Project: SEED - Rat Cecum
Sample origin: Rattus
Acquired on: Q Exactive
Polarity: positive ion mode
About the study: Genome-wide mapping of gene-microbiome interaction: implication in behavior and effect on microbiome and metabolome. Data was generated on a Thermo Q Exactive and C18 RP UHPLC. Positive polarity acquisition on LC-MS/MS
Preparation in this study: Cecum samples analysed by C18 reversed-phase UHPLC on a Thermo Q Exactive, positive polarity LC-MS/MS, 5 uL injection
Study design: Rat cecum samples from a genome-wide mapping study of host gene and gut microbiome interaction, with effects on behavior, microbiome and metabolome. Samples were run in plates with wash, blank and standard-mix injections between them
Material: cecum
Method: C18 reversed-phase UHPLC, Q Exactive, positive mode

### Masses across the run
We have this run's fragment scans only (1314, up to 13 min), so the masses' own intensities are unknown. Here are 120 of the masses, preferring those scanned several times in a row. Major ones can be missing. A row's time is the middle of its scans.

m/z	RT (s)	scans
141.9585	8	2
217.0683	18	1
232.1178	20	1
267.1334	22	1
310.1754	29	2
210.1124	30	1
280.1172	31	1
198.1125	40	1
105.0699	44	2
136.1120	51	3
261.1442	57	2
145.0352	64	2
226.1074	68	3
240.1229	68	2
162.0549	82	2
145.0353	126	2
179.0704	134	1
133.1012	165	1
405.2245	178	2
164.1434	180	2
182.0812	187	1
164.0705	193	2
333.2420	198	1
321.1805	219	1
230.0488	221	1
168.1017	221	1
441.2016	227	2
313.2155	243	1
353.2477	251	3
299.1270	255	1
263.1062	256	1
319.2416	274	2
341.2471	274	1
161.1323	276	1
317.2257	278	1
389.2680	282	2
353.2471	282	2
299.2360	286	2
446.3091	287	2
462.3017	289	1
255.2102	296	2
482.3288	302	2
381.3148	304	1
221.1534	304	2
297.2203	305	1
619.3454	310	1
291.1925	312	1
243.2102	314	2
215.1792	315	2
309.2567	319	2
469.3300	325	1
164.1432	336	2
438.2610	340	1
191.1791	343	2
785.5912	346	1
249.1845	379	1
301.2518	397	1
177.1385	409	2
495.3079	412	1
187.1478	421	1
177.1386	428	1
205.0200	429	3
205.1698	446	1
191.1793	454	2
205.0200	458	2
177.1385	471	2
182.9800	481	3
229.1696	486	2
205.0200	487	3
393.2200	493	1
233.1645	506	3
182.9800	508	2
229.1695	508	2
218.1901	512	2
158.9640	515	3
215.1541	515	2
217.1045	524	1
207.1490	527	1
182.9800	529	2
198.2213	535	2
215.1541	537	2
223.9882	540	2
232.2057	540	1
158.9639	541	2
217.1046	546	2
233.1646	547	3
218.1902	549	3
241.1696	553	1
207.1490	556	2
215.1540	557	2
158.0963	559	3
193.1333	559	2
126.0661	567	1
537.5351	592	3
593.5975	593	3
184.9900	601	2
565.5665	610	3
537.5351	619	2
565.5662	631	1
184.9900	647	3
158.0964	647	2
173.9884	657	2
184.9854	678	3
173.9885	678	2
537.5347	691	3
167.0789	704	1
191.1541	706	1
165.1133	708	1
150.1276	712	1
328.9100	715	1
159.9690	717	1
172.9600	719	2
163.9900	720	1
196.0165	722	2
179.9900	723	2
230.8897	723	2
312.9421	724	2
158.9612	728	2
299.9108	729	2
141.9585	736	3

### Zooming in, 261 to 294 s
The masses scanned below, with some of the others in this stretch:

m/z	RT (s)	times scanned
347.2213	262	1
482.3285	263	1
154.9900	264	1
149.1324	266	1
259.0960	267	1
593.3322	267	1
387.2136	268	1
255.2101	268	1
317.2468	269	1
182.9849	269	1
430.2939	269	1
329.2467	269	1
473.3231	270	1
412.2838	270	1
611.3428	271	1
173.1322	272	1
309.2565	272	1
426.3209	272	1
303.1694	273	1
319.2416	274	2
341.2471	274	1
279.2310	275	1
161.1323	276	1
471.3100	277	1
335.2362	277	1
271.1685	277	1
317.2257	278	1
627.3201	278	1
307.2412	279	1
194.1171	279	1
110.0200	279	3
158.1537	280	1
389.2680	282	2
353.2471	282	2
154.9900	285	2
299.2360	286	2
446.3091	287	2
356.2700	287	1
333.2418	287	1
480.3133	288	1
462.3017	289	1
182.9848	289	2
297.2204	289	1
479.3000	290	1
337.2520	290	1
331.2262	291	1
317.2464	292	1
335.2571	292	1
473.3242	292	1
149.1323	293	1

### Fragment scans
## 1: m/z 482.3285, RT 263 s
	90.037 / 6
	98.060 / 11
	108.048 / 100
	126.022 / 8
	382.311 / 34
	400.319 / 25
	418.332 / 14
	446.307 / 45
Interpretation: Tentatively CC(CCC(=O)NCCS(C)=O)C1CCC2C3C(O)CC4CC(O)CCC4(C)C3CCC12C or a related isomer (C27H47NO4S, [M+H]+). Confidence 0.50.
Chance of each structure for C27H47NO4S [M+H]+:
- CC(CCC(=O)NCCS(C)=O)C1CCC2C3C(O)CC4CC(O)CCC4(C)C3CCC12C (0.20)
- CC(CCC(=O)NCCS(C)=O)C1CCC2C3CCC4CC(O)CCC4(C)C3CC(O)C12C (0.15)
- CC(CCC(=O)NCCS(C)=O)C1CCC2C3CC(O)C4CC(O)CCC4(C)C3CCC12C (in silico) (0.04)
- not listed (0.61)
Peak assignments:
- 90.037: C3H8NS+
- 98.060: C5H8NO+
- 108.048: C3H10NOS+
- 126.022: C2H8NO3S+
- 382.311: C26H40NO+
- 418.332: C26H44NO3+ (CH4OS lost)
- 446.307: C27H44NO2S+ (2 H2O lost)

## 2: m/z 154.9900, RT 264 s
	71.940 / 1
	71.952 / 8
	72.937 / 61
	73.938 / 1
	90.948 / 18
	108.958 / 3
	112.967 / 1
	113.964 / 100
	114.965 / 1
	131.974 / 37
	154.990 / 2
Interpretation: Reads as inorganic or metal-containing ion. Confidence 0.80.

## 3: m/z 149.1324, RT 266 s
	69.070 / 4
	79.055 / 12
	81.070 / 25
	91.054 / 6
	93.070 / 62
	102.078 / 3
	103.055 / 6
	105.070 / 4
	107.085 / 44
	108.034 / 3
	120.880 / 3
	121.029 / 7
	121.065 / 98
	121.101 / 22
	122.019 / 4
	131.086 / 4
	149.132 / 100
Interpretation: Ion formula C11H17+; adduct and structure open. Confidence 1.00.
Peak assignments:
- 79.055: C6H7+ (C5H10 lost)
- 81.070: C6H9+ (C5H8 lost)
- 91.054: C7H7+ (C4H10 lost)
- 93.070: C7H9+ (C4H8 lost)
- 107.085: C8H11+ (C3H6 lost)
- 121.101: C9H13+ (C2H4 lost)
- 149.132: C11H17+ precursor

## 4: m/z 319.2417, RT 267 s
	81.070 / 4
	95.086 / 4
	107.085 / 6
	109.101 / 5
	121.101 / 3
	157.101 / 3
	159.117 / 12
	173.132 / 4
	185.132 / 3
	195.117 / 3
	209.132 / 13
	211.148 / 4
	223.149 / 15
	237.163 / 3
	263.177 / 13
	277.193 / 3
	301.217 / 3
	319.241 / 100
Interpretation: Ion formula probably C24H31+. This scan alone may not settle the call. Confidence 0.69.
Peak assignments:
- 81.070: C6H9+
- 95.086: C7H11+
- 107.085: C8H11+
- 109.101: C8H13+
- 121.101: C9H13+
- 157.101: C12H13+
- 159.117: C12H15+
- 173.132: C13H17+
- 185.132: C14H17+
- 195.117: C15H15+
- 209.132: C16H17+
- 211.148: C16H19+
- 223.149: C17H19+ (C7H12 lost)
- 237.163: C18H21+ (C6H10 lost)
- 319.241: C24H31+ precursor

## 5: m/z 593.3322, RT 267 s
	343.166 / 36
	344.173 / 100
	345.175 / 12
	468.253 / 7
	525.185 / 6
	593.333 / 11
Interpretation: Ion C33H45N4O6+, likely [M+H]+ of C33H44N4O6; structure open. Confidence 0.73.
Chance of each structure for C33H44N4O6 [M+H]+:
- CCC1=C(C)C(Cc2[nH]c(C=C3N=C(CC4NC(=O)C(C)C4CC)C(C)=C3CCC(=O)O)c(CCC(=O)O)c2C)NC1=O (in silico) (0.16)
- not listed (0.84)
Peak assignments:
- 343.166: C19H23N2O4+
- 344.173: C19H24N2O4+•
- 468.253: C31H34NO3+
- 593.333: C33H45N4O6+ precursor

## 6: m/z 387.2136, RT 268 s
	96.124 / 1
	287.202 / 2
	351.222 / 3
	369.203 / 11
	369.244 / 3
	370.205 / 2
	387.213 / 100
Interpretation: Ion formula C21H32NaO5+; adduct and structure open. This scan alone may not settle the call. Confidence 0.92.
Peak assignments:
- 369.203: C21H30NaO4+ (H2O lost)
- 387.213: C21H32NaO5+ precursor

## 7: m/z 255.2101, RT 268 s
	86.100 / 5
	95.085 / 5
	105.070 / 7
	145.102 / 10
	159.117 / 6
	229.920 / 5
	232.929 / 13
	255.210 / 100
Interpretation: Ion formula probably C19H27+. Confidence 0.72.
Peak assignments:
- 95.085: C7H11+
- 105.070: C8H9+
- 145.102: C11H13+
- 159.117: C12H15+ (C7H12 lost)
- 255.210: C19H27+ precursor

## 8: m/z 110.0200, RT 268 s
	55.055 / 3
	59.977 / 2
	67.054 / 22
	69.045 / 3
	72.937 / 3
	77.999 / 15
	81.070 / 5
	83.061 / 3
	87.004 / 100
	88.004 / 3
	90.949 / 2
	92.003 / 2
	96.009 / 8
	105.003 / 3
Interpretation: Reads as inorganic or metal-containing ion. This scan alone may not settle the call. Confidence 0.90.

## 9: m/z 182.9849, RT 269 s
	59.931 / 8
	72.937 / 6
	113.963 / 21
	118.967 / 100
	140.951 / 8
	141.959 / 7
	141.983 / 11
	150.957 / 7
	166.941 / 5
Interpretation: Reads as inorganic or metal-containing ion. Confidence 0.80.

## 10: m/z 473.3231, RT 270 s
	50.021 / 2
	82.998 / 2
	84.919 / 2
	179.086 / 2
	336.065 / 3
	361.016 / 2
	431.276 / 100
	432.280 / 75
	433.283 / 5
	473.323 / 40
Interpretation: Tentatively CC(C)OC(=O)CCC(C)C1CCC2C3C(O)CC4CC(O)CCC4(C)C3CC(O)C12C or a related isomer (C27H46O5, [M+Na]+). Confidence 0.51.
Chance of each structure for C27H46O5 [M+Na]+:
- CC(C)OC(=O)CCC(C)C1CCC2C3C(O)CC4CC(O)CCC4(C)C3CC(O)C12C (0.21)
- CC(C)OC(=O)CCC(C)C1CCC2C3C(O)C(O)C4CC(O)CCC4(C)C3CCC12C (0.20)
- CC(C)OC1CC2CC(O)CCC2(C)C2CC(O)C3(C)C(C(C)CCC(=O)O)CCC3C12 (0.04)
- not listed (0.55)
Peak assignments:
- 431.276: C24H40NaO5+ (C3H6 lost)
- 473.323: C27H46NaO5+ precursor

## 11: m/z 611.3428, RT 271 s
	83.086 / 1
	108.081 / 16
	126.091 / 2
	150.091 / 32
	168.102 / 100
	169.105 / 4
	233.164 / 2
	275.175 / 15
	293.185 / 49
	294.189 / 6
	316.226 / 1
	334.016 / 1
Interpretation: Ion formula probably C33H47N4O7+. Confidence 0.83. Class: Tetrapyrroles and derivatives. This scan alone may not settle the call.
Peak assignments:
- 108.081: C7H10N+
- 150.091: C9H12NO+
- 168.102: C9H14NO2+
- 275.175: C16H23N2O2+
- 293.185: C16H25N2O3+

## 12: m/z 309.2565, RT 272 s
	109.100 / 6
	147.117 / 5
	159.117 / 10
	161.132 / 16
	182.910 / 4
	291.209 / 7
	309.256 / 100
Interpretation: Ion formula probably C23H33+. This scan alone may not settle the call. Confidence 0.82.
Peak assignments:
- 109.100: C8H13+
- 147.117: C11H15+
- 159.117: C12H15+
- 161.132: C12H17+
- 309.256: C23H33+ precursor

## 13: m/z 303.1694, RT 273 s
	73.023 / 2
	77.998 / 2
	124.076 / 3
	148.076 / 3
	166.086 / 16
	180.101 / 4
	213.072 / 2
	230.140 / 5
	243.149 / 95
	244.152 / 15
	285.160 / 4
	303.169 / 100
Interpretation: Tentatively CCC1=C(C)C(=O)NC1=Cc1[nH]c(C)c(CCC(=O)O)c1C or a related isomer (C17H22N2O3, [M+H]+). Confidence 0.52.
Chance of each structure for C17H22N2O3 [M+H]+:
- CCC1=C(C)C(=O)NC1=Cc1[nH]c(C)c(CCC(=O)O)c1C (0.29)
- CCC1=C(CC)C(=Cc2[nH]cc(CCC(=O)O)c2C)NC1=O (0.05)
- CCC1=C(C)C(=O)NC1=Cc1cc(C)c(CCCC(=O)O)[nH]1 (0.04)
- not listed (0.62)
Peak assignments:
- 166.086: C9H12NO2+
- 180.101: C10H14NO2+
- 243.149: C15H19N2O+ (C2H4O2 lost)
- 285.160: C17H21N2O2+ (H2O lost)
- 303.169: C17H23N2O3+ precursor

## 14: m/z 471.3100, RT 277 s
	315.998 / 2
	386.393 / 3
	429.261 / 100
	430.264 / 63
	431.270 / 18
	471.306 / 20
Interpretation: Ion formula C29H43O5+; adduct and structure open. This scan alone may not settle the call.

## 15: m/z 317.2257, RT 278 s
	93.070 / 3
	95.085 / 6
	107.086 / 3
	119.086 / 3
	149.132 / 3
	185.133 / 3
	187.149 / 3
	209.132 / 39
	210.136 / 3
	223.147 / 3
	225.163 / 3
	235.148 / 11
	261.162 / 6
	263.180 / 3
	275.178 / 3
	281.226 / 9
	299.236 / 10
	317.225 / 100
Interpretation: Ion formula probably C24H29+. May be an in-source fragment. Confidence 0.72.
Peak assignments:
- 93.070: C7H9+
- 95.085: C7H11+
- 107.086: C8H11+
- 119.086: C9H11+
- 149.132: C11H17+
- 185.133: C14H17+
- 187.149: C14H19+
- 209.132: C16H17+
- 223.147: C17H19+ (C7H10 lost)
- 225.163: C17H21+ (C7H8 lost)
- 235.148: C18H19+ (C6H10 lost)
- 263.180: C20H23+ (C4H6 lost)
- 317.225: C24H29+ precursor

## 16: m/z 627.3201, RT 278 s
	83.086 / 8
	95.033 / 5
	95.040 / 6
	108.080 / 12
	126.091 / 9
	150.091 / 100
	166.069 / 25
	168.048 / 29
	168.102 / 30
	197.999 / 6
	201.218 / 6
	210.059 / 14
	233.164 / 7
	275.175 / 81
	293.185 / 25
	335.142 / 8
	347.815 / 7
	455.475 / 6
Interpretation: Ion C33H47N4O6S+, likely [M+H]+ of C33H46N4O6S; structure open. Confidence 0.80.
Peak assignments:
- 83.086: C6H11+
- 95.033: C2H7O4+
- 108.080: C7H10N+
- 126.091: C7H12NO+
- 150.091: C9H12NO+
- 166.069: C9H12NS+
- 168.048: C8H10NOS+
- 168.102: C9H14NO2+
- 210.059: C10H12NO2S+
- 233.164: C14H21N2O+
- 275.175: C16H23N2O2+
- 293.185: C16H25N2O3+

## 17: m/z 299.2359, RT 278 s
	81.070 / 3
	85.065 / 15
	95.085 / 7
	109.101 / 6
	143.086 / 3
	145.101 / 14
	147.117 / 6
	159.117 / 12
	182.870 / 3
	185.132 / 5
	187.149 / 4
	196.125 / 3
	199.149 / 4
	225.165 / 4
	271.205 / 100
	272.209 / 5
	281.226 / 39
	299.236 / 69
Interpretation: Ion formula probably C21H31O+. This scan alone may not settle the call. Confidence 0.76.
Peak assignments:
- 85.065: C5H9O+
- 95.085: C7H11+
- 109.101: C8H13+
- 145.101: C11H13+
- 147.117: C11H15+
- 159.117: C12H15+
- 185.132: C14H17+
- 271.205: C19H27O+ (C2H4 lost)
- 281.226: C21H29+ (H2O lost)
- 299.236: C21H31O+ precursor

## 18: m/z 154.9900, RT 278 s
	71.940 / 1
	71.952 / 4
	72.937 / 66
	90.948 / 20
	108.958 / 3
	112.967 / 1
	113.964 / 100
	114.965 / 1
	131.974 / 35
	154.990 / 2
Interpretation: Reads as inorganic or metal-containing ion. Confidence 0.80.

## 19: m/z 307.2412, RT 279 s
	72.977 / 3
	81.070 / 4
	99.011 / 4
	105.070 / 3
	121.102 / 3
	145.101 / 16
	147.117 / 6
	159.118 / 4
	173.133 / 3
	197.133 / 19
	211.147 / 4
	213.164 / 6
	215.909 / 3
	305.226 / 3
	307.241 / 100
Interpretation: Ion formula probably C23H31+. Confidence 0.56.
Peak assignments:
- 81.070: C6H9+
- 105.070: C8H9+
- 121.102: C9H13+
- 145.101: C11H13+
- 147.117: C11H15+
- 173.133: C13H17+
- 197.133: C15H17+
- 211.147: C16H19+ (C7H12 lost)
- 213.164: C16H21+ (C7H10 lost)
- 307.241: C23H31+ precursor

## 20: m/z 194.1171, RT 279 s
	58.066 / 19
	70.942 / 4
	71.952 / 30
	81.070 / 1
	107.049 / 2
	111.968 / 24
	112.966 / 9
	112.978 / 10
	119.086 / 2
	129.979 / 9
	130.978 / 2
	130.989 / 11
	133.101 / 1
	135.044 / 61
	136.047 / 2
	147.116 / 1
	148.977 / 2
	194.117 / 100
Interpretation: Ion C11H16NO2+, likely [M]+ of C11H16NO2; structure open.

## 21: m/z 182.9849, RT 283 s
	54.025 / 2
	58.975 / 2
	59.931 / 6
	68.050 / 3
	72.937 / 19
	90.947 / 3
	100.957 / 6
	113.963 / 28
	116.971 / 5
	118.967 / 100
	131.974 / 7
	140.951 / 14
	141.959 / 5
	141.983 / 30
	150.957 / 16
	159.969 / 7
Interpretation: Reads as inorganic or metal-containing ion. Confidence 0.80.

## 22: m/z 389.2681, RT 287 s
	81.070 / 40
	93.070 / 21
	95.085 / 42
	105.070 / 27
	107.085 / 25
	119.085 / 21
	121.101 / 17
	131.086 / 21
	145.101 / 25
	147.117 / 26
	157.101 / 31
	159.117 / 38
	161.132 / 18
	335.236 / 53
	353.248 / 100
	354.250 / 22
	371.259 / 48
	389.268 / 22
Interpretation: Ion C24H37O4+, likely [M+H-2H2O]+ of C24H40O6; structure open. Confidence 0.82.
Chance of each structure:
- 3beta,7alpha,12alpha-Trihydroxychol-5-en-24-oic Acid, CC(CCC(=O)O)C1CCC2C3C(O)C=C4CC(O)CCC4(C)C3CC(O)C12C as [M+H-H2O]+ (0.11)
- CC(CCC(=O)O)C1CCC2C3C(O)C(O)C4CC(O)CCC4(C)C3CC(O)C12C as [M+H-2H2O]+ (0.05)
- CC(CCC(=O)O)C1CCC2C3C(=O)C(O)C4CC(O)CCC4(C)C3CCC12C as [M+H-H2O]+ (0.04)
- not listed (0.80)
Peak assignments:
- 81.070: C6H9+
- 93.070: C7H9+
- 95.085: C7H11+
- 105.070: C8H9+
- 107.085: C8H11+
- 119.085: C9H11+
- 121.101: C9H13+
- 131.086: C10H11+
- 145.101: C11H13+
- 147.117: C11H15+
- 157.101: C12H13+
- 159.117: C12H15+
- 161.132: C12H17+
- 335.236: C24H31O+ (3 H2O lost)
- 353.248: C24H33O2+ (2 H2O lost)
- 371.259: C24H35O3+ (H2O lost)
- 389.268: C24H37O4+ precursor

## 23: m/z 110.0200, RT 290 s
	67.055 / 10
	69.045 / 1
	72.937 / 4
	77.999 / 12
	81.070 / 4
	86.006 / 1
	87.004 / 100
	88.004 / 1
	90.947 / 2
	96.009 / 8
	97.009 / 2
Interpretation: Reads as inorganic or metal-containing ion. This scan alone may not settle the call. Confidence 0.90.

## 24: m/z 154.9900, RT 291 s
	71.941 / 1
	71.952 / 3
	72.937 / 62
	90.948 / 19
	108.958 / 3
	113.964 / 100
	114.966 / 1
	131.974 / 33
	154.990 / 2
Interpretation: Reads as inorganic or metal-containing ion. Confidence 0.80.

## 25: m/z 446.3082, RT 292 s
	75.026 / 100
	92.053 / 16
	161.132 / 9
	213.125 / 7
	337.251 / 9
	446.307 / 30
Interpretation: Ion formula probably C27H44NO2S+. Confidence 0.51.
Chance of each structure for C27H45NO3S [M+H-H2O]+:
- CSCCNC(=O)CCC(C)C1CCC2C3C(=O)CC4CC(O)CCC4(C)C3CCC12C (in silico) (0.14)
- not listed (0.86)
Peak assignments:
- 75.026: C3H7S+
- 92.053: C3H10NS+
- 161.132: C12H17+
- 337.251: C24H33O+
- 446.307: C27H44NO2S+ precursor

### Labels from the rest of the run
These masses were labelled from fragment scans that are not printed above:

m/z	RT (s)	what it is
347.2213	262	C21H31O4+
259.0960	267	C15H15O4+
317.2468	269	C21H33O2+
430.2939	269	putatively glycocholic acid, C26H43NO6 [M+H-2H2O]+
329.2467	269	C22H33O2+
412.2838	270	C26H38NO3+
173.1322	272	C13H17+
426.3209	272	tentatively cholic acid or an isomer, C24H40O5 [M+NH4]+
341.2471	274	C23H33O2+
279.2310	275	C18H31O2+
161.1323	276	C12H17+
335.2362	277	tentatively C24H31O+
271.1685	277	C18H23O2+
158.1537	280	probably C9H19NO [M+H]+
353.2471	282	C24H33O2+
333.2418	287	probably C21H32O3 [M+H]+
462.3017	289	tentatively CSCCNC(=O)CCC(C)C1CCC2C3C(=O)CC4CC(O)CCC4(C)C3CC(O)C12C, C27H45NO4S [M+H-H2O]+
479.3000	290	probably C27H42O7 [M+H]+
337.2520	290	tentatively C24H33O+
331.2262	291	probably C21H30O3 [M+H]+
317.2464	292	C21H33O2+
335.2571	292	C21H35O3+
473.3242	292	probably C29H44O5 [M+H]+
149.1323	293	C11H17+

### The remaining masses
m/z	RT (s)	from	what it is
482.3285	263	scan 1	tentatively CC(CCC(=O)NCCS(C)=O)C1CCC2C3C(O)CC4CC(O)CCC4(C)C3CCC12C or an isomer, C27H47NO4S [M+H]+
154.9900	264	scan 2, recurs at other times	probably an inorganic or metal-containing ion (perhaps background, or a peak's tail)
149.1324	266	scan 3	C11H17+
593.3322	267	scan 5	probably C33H44N4O6 [M+H]+
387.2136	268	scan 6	probably C21H32NaO5+
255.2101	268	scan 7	tentatively C19H27+
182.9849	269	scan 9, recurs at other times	probably an inorganic or metal-containing ion (perhaps background, or a peak's tail)
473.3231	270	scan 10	tentatively CC(C)OC(=O)CCC(C)C1CCC2C3C(O)CC4CC(O)CCC4(C)C3CC(O)C12C or an isomer, C27H46O5 [M+Na]+
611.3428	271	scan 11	tentatively C33H47N4O7+
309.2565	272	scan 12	tentatively C23H33+
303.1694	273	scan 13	tentatively CCC1=C(C)C(=O)NC1=Cc1[nH]c(C)c(CCC(=O)O)c1C or an isomer, C17H22N2O3 [M+H]+
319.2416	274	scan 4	tentatively C24H31+
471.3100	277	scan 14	probably C29H43O5+
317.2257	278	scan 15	tentatively C24H29+
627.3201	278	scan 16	probably C33H46N4O6S [M+H]+
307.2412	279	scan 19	tentatively C23H31+
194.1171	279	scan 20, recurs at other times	probably C11H16NO2 [M]+ (perhaps background, or a peak's tail)
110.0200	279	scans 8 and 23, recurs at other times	probably an inorganic or metal-containing ion (perhaps background, or a peak's tail)
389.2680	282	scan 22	probably C24H40O6 [M+H-2H2O]+
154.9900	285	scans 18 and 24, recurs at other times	probably an inorganic or metal-containing ion (perhaps background, or a peak's tail)
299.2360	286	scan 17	tentatively C21H31O+
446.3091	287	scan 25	tentatively C27H44NO2S+
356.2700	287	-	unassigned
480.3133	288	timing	probably [M+H]+ of the molecule that gives 462.3017 (C27H45NO4S)
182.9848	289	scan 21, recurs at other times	probably an inorganic or metal-containing ion (perhaps background, or a peak's tail)
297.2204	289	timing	probably [M+H-2H2O]+ of the molecule that gives 333.2418 (C21H32O3)

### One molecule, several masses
- At 287 s, 2 masses probably come from one molecule, C21H32O3: 333.2418 [M+H]+ and 297.2204 [M+H-2H2O]+.
- At 289 s, 2 masses probably come from one molecule, tentatively CSCCNC(=O)CCC(C)C1CCC2C3C(=O)CC4CC(O)CCC4(C)C3CC(O)C12C (C27H45NO4S): 462.3017 [M+H-H2O]+ and 480.3133 [M+H]+.